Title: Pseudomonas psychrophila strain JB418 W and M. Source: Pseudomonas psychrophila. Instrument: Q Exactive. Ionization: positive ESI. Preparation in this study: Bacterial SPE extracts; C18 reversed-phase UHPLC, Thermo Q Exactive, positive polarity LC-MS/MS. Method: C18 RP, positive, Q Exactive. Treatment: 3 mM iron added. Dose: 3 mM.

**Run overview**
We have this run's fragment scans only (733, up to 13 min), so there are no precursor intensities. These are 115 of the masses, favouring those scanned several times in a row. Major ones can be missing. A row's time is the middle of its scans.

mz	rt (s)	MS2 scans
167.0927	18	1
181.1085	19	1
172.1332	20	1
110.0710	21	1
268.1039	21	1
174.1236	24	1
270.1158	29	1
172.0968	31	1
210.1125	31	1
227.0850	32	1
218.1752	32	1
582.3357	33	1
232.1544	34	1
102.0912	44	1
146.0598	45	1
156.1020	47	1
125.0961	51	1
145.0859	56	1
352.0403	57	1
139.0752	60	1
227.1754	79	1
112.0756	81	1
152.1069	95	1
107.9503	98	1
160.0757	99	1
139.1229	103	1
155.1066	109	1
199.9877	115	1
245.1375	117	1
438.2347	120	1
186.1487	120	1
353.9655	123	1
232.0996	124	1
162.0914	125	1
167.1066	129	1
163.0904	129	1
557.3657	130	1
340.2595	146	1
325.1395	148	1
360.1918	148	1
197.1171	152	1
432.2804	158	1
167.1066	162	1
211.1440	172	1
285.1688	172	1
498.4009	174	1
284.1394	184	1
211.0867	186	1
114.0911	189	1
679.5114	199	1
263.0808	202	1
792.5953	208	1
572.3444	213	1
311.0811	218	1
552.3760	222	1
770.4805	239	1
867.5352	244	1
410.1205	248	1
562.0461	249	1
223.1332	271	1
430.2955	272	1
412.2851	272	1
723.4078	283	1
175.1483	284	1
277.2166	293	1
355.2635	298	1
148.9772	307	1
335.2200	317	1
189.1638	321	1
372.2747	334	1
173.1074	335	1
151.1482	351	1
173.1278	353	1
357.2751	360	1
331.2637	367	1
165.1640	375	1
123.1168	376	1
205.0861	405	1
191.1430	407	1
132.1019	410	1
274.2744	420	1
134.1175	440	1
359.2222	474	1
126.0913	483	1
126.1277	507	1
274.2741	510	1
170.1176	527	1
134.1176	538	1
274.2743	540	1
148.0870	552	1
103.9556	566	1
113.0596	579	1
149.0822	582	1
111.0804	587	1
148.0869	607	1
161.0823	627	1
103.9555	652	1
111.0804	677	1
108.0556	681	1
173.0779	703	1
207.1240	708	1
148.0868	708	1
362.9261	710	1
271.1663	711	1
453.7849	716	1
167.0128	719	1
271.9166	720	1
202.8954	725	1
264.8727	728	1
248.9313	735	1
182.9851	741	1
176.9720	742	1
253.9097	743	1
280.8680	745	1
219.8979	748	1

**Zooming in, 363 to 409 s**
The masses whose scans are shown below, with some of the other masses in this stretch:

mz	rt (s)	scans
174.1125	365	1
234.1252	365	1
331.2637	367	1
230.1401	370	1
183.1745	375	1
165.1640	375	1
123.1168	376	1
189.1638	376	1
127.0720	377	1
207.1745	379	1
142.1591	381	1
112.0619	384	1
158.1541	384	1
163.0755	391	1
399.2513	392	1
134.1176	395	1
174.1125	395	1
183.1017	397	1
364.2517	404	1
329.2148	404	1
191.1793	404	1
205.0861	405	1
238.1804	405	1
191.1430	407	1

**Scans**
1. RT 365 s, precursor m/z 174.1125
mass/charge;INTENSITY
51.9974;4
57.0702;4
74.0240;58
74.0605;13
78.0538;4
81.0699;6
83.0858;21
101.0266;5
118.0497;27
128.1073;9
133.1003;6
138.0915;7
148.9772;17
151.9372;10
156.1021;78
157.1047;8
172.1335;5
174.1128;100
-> Likely formula C8H15NO3 ([M+H]+, ion C8H16NO3+). Confidence 0.93.
Annotated peaks: 57.0702 C4H9+ loss of C4H7NO3; 74.0240 C2H4NO2+ loss of C6H12O; 74.0605 C3H8NO+ loss of C5H8O2; 81.0699 C6H9+ loss of C2H7NO3; 83.0858 C6H11+ loss of C2H5NO3; 118.0497 C4H8NO3+ loss of C4H8; 128.1073 C7H14NO+ loss of CH2O2; 138.0915 C8H12NO+ loss of 2 H2O; 156.1021 C8H14NO2+ loss of H2O; 174.1128 C8H16NO3+ (precursor)

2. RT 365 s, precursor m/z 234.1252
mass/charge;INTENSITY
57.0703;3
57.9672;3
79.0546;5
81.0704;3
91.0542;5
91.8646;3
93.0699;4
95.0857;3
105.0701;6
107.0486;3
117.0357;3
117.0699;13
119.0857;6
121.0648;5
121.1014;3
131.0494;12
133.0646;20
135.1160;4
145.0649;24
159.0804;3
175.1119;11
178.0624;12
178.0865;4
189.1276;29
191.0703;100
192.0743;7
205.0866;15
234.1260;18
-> Precursor loses C4H8 to 178.0624. By mass alone: 121.0648 C8H9O+, 119.0857 C9H11+, 117.0699 C9H9+, 105.0701 C8H9+, 79.0546 C6H7+.

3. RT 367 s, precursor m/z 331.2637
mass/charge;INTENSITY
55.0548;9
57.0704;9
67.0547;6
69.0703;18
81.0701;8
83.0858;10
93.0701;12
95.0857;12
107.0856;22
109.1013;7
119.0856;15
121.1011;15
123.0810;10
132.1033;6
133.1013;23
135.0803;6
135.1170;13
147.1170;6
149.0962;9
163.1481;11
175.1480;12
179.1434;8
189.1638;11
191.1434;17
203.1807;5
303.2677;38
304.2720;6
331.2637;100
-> Precursor loses CO to 303.2677. By mass alone: 163.1481 C12H19+, 149.0962 C10H13O+, 147.1170 C11H15+, 135.1170 C10H15+, 135.0803 C9H11O+, 133.1013 C10H13+, 123.0810 C8H11O+, 121.1011 C9H13+, 119.0856 C9H11+, 109.1013 C8H13+, 107.0856 C8H11+, 95.0857 C7H11+, 93.0701 C7H9+, 83.0858 C6H11+, 81.0701 C6H9+, 69.0703 C5H9+, 67.0547 C5H7+.

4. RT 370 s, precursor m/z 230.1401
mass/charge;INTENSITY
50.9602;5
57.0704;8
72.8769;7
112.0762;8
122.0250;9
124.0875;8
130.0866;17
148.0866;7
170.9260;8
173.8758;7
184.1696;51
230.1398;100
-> By mass alone: 148.0866 C8H10N3+, 130.0866 C6H12NO2+, 112.0762 C6H10NO+, 57.0704 C4H9+.

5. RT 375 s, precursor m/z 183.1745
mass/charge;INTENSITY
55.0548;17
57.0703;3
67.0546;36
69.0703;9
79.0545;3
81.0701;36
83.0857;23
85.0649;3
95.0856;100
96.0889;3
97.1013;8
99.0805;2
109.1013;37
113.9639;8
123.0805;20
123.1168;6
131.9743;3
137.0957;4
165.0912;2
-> Likely formula C12H22O ([M+H]+, ion C12H23O+). Confidence 0.94.
Annotated peaks: 55.0548 C4H7+ loss of C8H16O; 67.0546 C5H7+ loss of C7H16O; 69.0703 C5H9+ loss of C7H14O; 81.0701 C6H9+ loss of C6H14O; 83.0857 C6H11+ loss of C6H12O; 95.0856 C7H11+ loss of C5H12O; 97.1013 C7H13+ loss of C5H10O; 109.1013 C8H13+ loss of C4H10O; 123.1168 C9H15+ loss of C3H8O

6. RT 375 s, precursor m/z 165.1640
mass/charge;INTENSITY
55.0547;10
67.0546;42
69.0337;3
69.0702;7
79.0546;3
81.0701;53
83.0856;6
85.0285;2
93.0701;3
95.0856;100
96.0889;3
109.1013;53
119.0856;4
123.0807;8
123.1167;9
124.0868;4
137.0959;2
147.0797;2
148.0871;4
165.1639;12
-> Comes out with scan 5, and together they fit one molecule, C12H22O, as [M+H]+ there and [M+H-H2O]+ here. So this ion is probably C12H21+.
Annotated peaks: 55.0547 C4H7+ loss of C8H14; 67.0546 C5H7+ loss of C7H14; 69.0702 C5H9+ loss of C7H12; 81.0701 C6H9+ loss of C6H12; 83.0856 C6H11+ loss of C6H10; 95.0856 C7H11+ loss of C5H10; 109.1013 C8H13+ loss of C4H8; 123.1167 C9H15+ loss of C3H6; 165.1639 C12H21+ (precursor)

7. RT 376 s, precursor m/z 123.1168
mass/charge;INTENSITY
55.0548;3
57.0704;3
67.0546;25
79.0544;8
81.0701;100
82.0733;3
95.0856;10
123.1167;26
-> Composition C9H15+; not identified further. Confidence 1.00.
Annotated peaks: 67.0546 C5H7+ loss of C4H8; 79.0544 C6H7+ loss of C3H8; 81.0701 C6H9+ loss of C3H6; 95.0856 C7H11+ loss of C2H4; 123.1167 C9H15+ (precursor)

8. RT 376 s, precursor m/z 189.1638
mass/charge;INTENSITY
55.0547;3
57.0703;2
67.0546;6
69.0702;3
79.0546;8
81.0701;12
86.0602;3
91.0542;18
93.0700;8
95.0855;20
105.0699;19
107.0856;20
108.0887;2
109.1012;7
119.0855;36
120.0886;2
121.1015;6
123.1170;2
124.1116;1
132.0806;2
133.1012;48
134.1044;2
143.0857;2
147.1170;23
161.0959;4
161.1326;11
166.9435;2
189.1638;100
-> Composition C14H21+; not identified further. Confidence 1.00.
Annotated peaks: 55.0547 C4H7+ loss of C10H14; 57.0703 C4H9+ loss of C10H12; 67.0546 C5H7+ loss of C9H14; 69.0702 C5H9+ loss of C9H12; 79.0546 C6H7+ loss of C8H14; 81.0701 C6H9+ loss of C8H12; 91.0542 C7H7+ loss of C7H14; 93.0700 C7H9+ loss of C7H12; 95.0855 C7H11+ loss of C7H10; 105.0699 C8H9+ loss of C6H12; 107.0856 C8H11+ loss of C6H10; 109.1012 C8H13+ loss of C6H8; 119.0855 C9H11+ loss of C5H10; 121.1015 C9H13+ loss of C5H8; 133.1012 C10H13+ loss of C4H8; 147.1170 C11H15+ loss of C3H6; 161.1326 C12H17+ loss of C2H4; 189.1638 C14H21+ (precursor)

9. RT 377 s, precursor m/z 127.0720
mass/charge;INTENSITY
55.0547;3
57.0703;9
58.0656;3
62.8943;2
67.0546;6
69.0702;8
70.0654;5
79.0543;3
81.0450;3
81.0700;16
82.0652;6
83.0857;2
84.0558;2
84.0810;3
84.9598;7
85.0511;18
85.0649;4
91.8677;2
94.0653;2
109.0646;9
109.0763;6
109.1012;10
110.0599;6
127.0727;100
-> By mass alone: 84.0558 C3H6N3+, 58.0656 C3H8N+, 57.0703 C4H9+.

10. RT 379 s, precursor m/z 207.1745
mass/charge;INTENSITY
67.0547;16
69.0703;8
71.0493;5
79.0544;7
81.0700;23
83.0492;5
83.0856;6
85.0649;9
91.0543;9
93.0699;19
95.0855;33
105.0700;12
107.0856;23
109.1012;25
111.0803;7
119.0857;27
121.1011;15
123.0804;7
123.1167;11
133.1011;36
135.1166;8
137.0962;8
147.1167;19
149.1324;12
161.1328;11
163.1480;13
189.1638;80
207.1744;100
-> Composition C14H23O+; not identified further. Confidence 1.00.
Annotated peaks: 67.0547 C5H7+ loss of C9H16O; 69.0703 C5H9+ loss of C9H14O; 71.0493 C4H7O+ loss of C10H16; 79.0544 C6H7+ loss of C8H16O; 81.0700 C6H9+ loss of C8H14O; 83.0492 C5H7O+ loss of C9H16; 83.0856 C6H11+ loss of C8H12O; 85.0649 C5H9O+ loss of C9H14; 91.0543 C7H7+ loss of C7H16O; 93.0699 C7H9+ loss of C7H14O; 95.0855 C7H11+ loss of C7H12O; 105.0700 C8H9+ loss of C6H14O; 107.0856 C8H11+ loss of C6H12O; 109.1012 C8H13+ loss of C6H10O; 111.0803 C7H11O+ loss of C7H12; 119.0857 C9H11+ loss of C5H12O; 121.1011 C9H13+ loss of C5H10O; 123.0804 C8H11O+ loss of C6H12; 123.1167 C9H15+ loss of C5H8O; 133.1011 C10H13+ loss of C4H10O; 135.1166 C10H15+ loss of C4H8O; 137.0962 C9H13O+ loss of C5H10; 147.1167 C11H15+ loss of C3H8O; 149.1324 C11H17+ loss of C3H6O; 161.1328 C12H17+ loss of C2H6O; 163.1480 C12H19+ loss of C2H4O; 189.1638 C14H21+ loss of H2O; 207.1744 C14H23O+ (precursor)

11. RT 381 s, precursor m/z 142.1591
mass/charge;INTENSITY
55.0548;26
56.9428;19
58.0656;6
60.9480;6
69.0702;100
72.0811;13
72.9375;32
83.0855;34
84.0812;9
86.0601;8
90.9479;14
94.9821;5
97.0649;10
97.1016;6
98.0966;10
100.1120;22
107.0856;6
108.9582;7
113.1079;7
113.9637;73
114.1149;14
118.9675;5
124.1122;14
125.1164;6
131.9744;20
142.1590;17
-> Composition C9H20N+; not identified further. Confidence 1.00.
Annotated peaks: 55.0548 C4H7+ loss of C5H13N; 58.0656 C3H8N+ loss of C6H12; 69.0702 C5H9+ loss of C4H11N; 72.0811 C4H10N+ loss of C5H10; 83.0855 C6H11+ loss of C3H9N; 84.0812 C5H10N+ loss of C4H10; 97.1016 C7H13+ loss of C2H7N; 98.0966 C6H12N+ loss of C3H8; 100.1120 C6H14N+ loss of C3H6; 142.1590 C9H20N+ (precursor)

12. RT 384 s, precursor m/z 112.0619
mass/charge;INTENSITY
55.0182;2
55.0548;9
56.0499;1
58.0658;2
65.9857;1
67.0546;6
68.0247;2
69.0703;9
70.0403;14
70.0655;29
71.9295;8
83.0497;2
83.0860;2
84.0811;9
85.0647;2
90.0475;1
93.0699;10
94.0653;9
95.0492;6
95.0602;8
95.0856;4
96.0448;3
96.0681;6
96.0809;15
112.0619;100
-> Tentative composition C3H6N5+.

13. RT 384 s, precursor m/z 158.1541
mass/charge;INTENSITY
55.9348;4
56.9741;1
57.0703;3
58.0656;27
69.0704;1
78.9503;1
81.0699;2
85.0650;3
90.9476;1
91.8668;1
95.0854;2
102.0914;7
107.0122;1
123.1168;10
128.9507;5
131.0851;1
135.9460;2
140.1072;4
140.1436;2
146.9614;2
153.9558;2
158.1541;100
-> Likely formula C9H19NO ([M+H]+, ion C9H20NO+). Confidence 0.95.
Chance of each structure for C9H19NO [M+H]+: 2,2,6,6-Tetramethyl-4-piperidinol, CC1(C)CC(O)CC(C)(C)N1 0.49; 6-ethyl-2,2-dimethylpiperidin-4-ol, CCC1CC(O)CC(C)(C)N1 0.07; 2,2,4,6-tetramethylpiperidin-4-ol, CC1CC(C)(O)CC(C)(C)N1 0.04; something else 0.40
Annotated peaks: 57.0703 C4H9+ loss of C5H11NO; 58.0656 C3H8N+ loss of C6H12O; 69.0704 C5H9+ loss of C4H11NO; 81.0699 C6H9+; 85.0650 C5H9O+ loss of C4H11N; 95.0854 C7H11+; 102.0914 C5H12NO+ loss of C4H8; 123.1168 C9H15+ loss of H2O + NH3; 140.1436 C9H18N+ loss of H2O; 158.1541 C9H20NO+ (precursor)

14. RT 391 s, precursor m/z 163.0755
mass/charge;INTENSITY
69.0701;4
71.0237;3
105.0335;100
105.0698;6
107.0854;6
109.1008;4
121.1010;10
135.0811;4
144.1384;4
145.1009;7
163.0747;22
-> Composition C10H11O2+; not identified further. Confidence 1.00.
Chance of each structure for C10H10O2 [M+H]+: Allyl benzoate, C=CCOC(=O)c1ccccc1 0.20; Benzoylacetone, CC(=O)CC(=O)c1ccccc1 0.10; cyclopropyl benzoate, O=C(OC1CC1)c1ccccc1 0.06; something else 0.64
Annotated peaks: 105.0335 C7H5O+ loss of C3H6O; 105.0698 C8H9+ loss of C2H2O2; 107.0854 C8H11+ loss of C2O2; 163.0747 C10H11O2+ (precursor)

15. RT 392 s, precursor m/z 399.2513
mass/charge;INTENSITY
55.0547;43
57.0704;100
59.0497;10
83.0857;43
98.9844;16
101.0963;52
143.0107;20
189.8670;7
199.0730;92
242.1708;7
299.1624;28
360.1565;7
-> [M+H]+ of C18H39O7P: Tri(butoxyethyl)phosphate, CCCCOCCOP(=O)(OCCOCCCC)OCCOCCCC. Confidence 0.97.
Chance of each structure for C18H39O7P [M+H]+: Tri(butoxyethyl)phosphate, CCCCOCCOP(=O)(OCCOCCCC)OCCOCCCC 0.97; something else 0.03
Annotated peaks: 55.0547 C4H7+; 57.0704 C4H9+; 59.0497 C3H7O+; 83.0857 C6H11+; 98.9844 H4O4P+; 101.0963 C6H13O+; 143.0107 C2H8O5P+; 199.0730 C6H16O5P+; 299.1624 C12H28O6P+ loss of C6H12O

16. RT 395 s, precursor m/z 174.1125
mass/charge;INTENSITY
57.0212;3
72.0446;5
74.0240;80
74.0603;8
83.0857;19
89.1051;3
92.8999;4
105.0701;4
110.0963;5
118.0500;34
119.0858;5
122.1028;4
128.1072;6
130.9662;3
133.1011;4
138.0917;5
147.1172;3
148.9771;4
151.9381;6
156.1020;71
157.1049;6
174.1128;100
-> Likely formula C8H15NO3 ([M+H]+, ion C8H16NO3+). Confidence 0.94. Likely class: Carboxylic acids and derivatives.
Annotated peaks: 72.0446 C3H6NO+ loss of C5H10O2; 74.0240 C2H4NO2+ loss of C6H12O; 74.0603 C3H8NO+ loss of C5H8O2; 83.0857 C6H11+ loss of C2H5NO3; 110.0963 C7H12N+ loss of CH2O2 + H2O; 118.0500 C4H8NO3+ loss of C4H8; 128.1072 C7H14NO+ loss of CH2O2; 138.0917 C8H12NO+ loss of 2 H2O; 156.1020 C8H14NO2+ loss of H2O; 174.1128 C8H16NO3+ (precursor)

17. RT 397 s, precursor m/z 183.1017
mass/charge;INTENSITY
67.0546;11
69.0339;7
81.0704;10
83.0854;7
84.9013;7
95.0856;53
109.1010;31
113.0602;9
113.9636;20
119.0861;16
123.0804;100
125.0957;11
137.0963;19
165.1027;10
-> Composition C10H15O3+; not identified further. Confidence 1.00.
Annotated peaks: 67.0546 C5H7+ loss of C5H8O3; 69.0339 C4H5O+ loss of C6H10O2; 81.0704 C6H9+ loss of C4H6O3; 83.0854 C6H11+ loss of C4H4O3; 95.0856 C7H11+ loss of C3H4O3; 109.1010 C8H13+ loss of C2H2O3; 113.0602 C6H9O2+ loss of C4H6O; 119.0861 C9H11+ loss of CH2O2 + H2O; 123.0804 C8H11O+ loss of C2H4O2; 125.0957 C8H13O+ loss of C2H2O2; 137.0963 C9H13O+ loss of CH2O2

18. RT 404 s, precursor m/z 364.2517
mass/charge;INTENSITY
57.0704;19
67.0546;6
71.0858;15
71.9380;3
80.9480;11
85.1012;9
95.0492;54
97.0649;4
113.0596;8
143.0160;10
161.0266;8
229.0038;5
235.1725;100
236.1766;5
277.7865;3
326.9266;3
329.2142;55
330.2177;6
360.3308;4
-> Tentative composition C18H38NO4S+. Confidence 0.70.
Annotated peaks: 57.0704 C4H9+; 67.0546 C5H7+; 71.0858 C5H11+; 85.1012 C6H13+; 95.0492 C6H7O+; 97.0649 C6H9O+; 113.0596 C6H9O2+; 143.0160 C6H7O2S+; 161.0266 C6H9O3S+; 235.1725 C12H27O2S+ loss of C6H11NO2; 329.2142 C18H33O3S+ loss of H2O + NH3

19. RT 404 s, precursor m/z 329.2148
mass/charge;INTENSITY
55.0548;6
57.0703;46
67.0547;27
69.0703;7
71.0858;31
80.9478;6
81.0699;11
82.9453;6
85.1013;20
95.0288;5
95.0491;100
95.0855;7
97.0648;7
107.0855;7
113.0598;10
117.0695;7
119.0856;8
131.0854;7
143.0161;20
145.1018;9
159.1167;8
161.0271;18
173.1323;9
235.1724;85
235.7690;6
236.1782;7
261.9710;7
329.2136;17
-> Tentative composition C18H33O3S+. The call may need more than this one scan. Confidence 0.59.
Annotated peaks: 55.0548 C4H7+; 57.0703 C4H9+; 67.0547 C5H7+; 69.0703 C5H9+; 71.0858 C5H11+; 81.0699 C6H9+; 85.1013 C6H13+; 95.0491 C6H7O+; 95.0855 C7H11+; 97.0648 C6H9O+; 107.0855 C8H11+; 113.0598 C6H9O2+; 117.0695 C9H9+; 119.0856 C9H11+; 131.0854 C10H11+; 143.0161 C6H7O2S+ loss of C12H26O; 145.1018 C11H13+; 159.1167 C12H15+; 161.0271 C6H9O3S+ loss of C12H24; 173.1323 C13H17+; 235.1724 C12H27O2S+ loss of C6H6O; 329.2136 C18H33O3S+ (precursor)

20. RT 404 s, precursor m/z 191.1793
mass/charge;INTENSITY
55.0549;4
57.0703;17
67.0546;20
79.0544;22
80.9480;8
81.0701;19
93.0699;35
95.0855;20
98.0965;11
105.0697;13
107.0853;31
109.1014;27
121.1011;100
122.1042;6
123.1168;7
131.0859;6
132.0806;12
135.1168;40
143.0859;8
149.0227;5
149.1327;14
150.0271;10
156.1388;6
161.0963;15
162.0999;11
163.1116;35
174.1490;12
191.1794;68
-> Composition C14H23+; not identified further. Confidence 1.00.
Annotated peaks: 55.0549 C4H7+ loss of C10H16; 57.0703 C4H9+ loss of C10H14; 67.0546 C5H7+ loss of C9H16; 79.0544 C6H7+ loss of C8H16; 81.0701 C6H9+ loss of C8H14; 93.0699 C7H9+ loss of C7H14; 95.0855 C7H11+ loss of C7H12; 105.0697 C8H9+ loss of C6H14; 107.0853 C8H11+ loss of C6H12; 109.1014 C8H13+ loss of C6H10; 121.1011 C9H13+ loss of C5H10; 123.1168 C9H15+ loss of C5H8; 135.1168 C10H15+ loss of C4H8; 149.1327 C11H17+ loss of C3H6; 191.1794 C14H23+ (precursor)

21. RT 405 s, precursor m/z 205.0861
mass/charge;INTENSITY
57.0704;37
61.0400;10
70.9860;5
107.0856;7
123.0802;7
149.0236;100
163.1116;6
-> Composition C12H13O3+; not identified further. Confidence 0.96.
Annotated peaks: 57.0704 C4H9+ loss of C8H4O3; 107.0856 C8H11+ loss of C4H2O3; 123.0802 C8H11O+ loss of C4H2O2; 149.0236 C8H5O3+ loss of C4H8

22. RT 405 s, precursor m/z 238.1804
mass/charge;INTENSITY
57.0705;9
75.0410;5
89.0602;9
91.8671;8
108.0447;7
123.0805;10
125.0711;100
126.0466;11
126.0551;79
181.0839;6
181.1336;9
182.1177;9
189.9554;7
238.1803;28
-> Tentative composition C14H24NO2+.

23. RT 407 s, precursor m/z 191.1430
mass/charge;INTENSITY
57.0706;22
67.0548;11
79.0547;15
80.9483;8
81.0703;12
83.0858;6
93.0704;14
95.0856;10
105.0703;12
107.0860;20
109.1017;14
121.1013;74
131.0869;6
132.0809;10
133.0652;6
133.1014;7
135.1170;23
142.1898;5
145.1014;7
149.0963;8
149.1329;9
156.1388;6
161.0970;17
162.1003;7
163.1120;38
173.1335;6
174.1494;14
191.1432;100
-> Composition C13H19O+; not identified further. Confidence 0.96.
Annotated peaks: 57.0706 C4H9+ loss of C9H10O; 67.0548 C5H7+ loss of C8H12O; 79.0547 C6H7+ loss of C7H12O; 81.0703 C6H9+ loss of C7H10O; 83.0858 C6H11+ loss of C7H8O; 93.0704 C7H9+ loss of C6H10O; 95.0856 C7H11+ loss of C6H8O; 105.0703 C8H9+ loss of C5H10O; 107.0860 C8H11+ loss of C5H8O; 109.1017 C8H13+ loss of C5H6O; 121.1013 C9H13+ loss of C4H6O; 133.0652 C9H9O+ loss of C4H10; 133.1014 C10H13+ loss of C3H6O; 135.1170 C10H15+ loss of C3H4O; 145.1014 C11H13+ loss of C2H6O; 149.0963 C10H13O+ loss of C3H6; 149.1329 C11H17+ loss of C2H2O; 161.0970 C11H13O+ loss of C2H6; 163.1120 C11H15O+ loss of C2H4; 173.1335 C13H17+ loss of H2O; 191.1432 C13H19O+ (precursor)

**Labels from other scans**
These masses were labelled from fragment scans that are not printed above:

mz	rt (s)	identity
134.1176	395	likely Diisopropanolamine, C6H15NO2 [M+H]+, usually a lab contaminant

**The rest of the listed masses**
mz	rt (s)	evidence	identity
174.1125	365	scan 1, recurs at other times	probably C8H15NO3 [M+H]+ (perhaps background, or a peak's tail)
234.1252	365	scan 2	not assigned
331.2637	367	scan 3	not assigned
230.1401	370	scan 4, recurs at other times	not assigned (perhaps background, or a peak's tail)
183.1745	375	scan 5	probably C12H22O [M+H]+
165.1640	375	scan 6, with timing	probably [M+H-H2O]+ of the molecule that gives 183.1745 (C12H22O)
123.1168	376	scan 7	C9H15+
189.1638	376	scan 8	C14H21+
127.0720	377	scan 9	not assigned
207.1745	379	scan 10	C14H23O+
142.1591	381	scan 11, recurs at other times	C9H20N+ (perhaps background, or a peak's tail)
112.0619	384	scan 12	tentatively C3H6N5+
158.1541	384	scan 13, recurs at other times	probably C9H19NO [M+H]+ (perhaps background, or a peak's tail)
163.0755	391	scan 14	C10H11O2+
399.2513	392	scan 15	Tri(butoxyethyl)phosphate, C18H39O7P [M+H]+, usually a lab contaminant
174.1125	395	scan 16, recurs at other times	probably C8H15NO3 [M+H]+ (perhaps background, or a peak's tail)
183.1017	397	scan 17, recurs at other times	C10H15O3+ (perhaps background, or a peak's tail)
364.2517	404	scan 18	tentatively C18H38NO4S+
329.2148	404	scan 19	tentatively C18H33O3S+
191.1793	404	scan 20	C14H23+
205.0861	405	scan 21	C12H13O3+
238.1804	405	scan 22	tentatively C14H24NO2+
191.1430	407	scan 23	C13H19O+

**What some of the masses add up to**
- At 375 s, 2 masses probably come from one molecule, C12H22O: 183.1745 [M+H]+ and 165.1640 [M+H-H2O]+.